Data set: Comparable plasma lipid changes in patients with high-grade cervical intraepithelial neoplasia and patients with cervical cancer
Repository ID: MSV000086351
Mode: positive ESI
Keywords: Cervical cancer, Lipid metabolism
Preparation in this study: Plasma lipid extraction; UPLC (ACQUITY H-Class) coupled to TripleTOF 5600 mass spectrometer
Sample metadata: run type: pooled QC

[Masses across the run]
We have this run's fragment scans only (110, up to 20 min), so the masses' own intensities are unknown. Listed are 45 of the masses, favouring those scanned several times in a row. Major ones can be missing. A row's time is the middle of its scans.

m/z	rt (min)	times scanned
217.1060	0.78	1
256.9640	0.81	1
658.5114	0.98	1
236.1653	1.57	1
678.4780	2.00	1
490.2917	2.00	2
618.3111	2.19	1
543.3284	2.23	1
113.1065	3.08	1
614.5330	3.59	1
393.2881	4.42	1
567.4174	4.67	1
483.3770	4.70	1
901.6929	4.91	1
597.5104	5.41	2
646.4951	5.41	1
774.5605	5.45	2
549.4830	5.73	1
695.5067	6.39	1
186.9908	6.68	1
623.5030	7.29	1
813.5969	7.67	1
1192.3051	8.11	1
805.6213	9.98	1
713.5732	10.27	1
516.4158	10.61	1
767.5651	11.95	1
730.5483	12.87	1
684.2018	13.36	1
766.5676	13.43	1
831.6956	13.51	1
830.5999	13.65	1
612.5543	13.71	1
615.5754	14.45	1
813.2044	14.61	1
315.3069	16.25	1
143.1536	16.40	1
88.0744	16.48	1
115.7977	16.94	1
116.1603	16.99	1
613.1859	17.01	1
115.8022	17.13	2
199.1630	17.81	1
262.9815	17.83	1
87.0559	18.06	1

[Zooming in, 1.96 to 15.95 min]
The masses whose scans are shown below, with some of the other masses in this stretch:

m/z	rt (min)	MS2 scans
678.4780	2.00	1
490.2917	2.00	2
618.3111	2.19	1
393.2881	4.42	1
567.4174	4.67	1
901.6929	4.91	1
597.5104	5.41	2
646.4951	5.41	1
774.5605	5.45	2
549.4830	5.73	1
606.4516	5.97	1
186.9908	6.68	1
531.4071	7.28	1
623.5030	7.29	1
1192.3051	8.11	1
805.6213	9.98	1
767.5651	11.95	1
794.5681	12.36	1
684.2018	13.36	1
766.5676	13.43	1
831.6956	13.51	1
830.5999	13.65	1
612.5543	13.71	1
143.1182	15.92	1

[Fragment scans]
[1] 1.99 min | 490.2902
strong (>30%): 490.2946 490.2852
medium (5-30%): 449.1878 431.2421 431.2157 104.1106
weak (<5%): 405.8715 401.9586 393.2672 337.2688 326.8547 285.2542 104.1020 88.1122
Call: Tentative composition C22H46NNaO7P+.

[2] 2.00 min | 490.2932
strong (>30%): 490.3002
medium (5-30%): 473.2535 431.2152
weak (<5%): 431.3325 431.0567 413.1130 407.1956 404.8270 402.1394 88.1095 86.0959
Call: Tentative composition C22H46NNaO7P+. A better scan would help confirm this.

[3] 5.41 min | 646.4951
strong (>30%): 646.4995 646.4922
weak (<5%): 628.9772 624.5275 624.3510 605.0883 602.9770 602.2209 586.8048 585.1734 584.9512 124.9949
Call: Tentative composition C35H70N2O6P+. What was isolated is the M+1 isotope of that ion.

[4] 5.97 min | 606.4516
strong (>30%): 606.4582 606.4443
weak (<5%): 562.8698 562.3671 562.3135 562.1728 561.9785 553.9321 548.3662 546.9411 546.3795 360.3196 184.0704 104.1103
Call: Tentative composition C32H65NO7P+.

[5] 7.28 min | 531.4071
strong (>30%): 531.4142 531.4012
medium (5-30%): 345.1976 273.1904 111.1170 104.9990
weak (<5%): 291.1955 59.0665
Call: Likely formula C30H58O5S ([M+H]+, ion C30H59O5S+).
Candidates for C30H58O5S [M+H]+, with the chance of each:
  Didodecyl 3,3'-sulphinylbispropionate, CCCCCCCCCCCCOC(=O)CC[S+]([O-])CCC(=O)OCCCCCCCCCCCC (46%)
  CCCCCCCCCCCCOC(=O)CCSCCC(=O)OCCCCCCC(O)CCCCC (26%)
  other (28%)
Peaks:
  291.1955: C18H27O3+
  273.1904: C15H29O2S+
  111.1170: C8H15+
  104.9990: C3H5O2S+

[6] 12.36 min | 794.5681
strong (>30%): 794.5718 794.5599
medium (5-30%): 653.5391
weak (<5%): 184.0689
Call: Tentative composition C45H81NO8P+.

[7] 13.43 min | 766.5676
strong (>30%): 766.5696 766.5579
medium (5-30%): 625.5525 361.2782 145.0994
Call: Tentative composition C44H81NO7P+.
Peaks:
  766.5696: C44H81NO7P+ precursor
  625.5525: C42H73O3+

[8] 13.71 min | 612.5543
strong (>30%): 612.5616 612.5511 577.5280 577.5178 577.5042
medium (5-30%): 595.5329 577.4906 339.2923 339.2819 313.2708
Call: Tentative composition C37H74NO5+.

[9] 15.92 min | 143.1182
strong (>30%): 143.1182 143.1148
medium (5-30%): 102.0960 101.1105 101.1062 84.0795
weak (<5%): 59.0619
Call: Tentative composition C7H15N2O+. This spectrum alone may not be enough to confirm it.

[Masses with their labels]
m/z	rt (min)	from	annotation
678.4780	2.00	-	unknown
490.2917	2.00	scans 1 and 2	tentatively C22H46NNaO7P+
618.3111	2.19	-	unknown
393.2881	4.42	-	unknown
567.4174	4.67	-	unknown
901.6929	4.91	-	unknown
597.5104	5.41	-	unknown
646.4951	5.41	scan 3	perhaps an isotope peak of C35H70N2O6P+
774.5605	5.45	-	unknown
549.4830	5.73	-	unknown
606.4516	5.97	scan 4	tentatively C32H65NO7P+
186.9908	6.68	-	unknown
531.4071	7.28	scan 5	probably C30H58O5S [M+H]+
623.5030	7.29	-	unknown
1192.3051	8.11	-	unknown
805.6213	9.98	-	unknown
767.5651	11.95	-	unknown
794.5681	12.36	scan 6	tentatively C45H81NO8P+
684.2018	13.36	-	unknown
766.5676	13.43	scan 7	tentatively C44H81NO7P+
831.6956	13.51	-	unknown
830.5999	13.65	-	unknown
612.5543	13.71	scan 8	tentatively C37H74NO5+
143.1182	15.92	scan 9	tentatively C7H15N2O+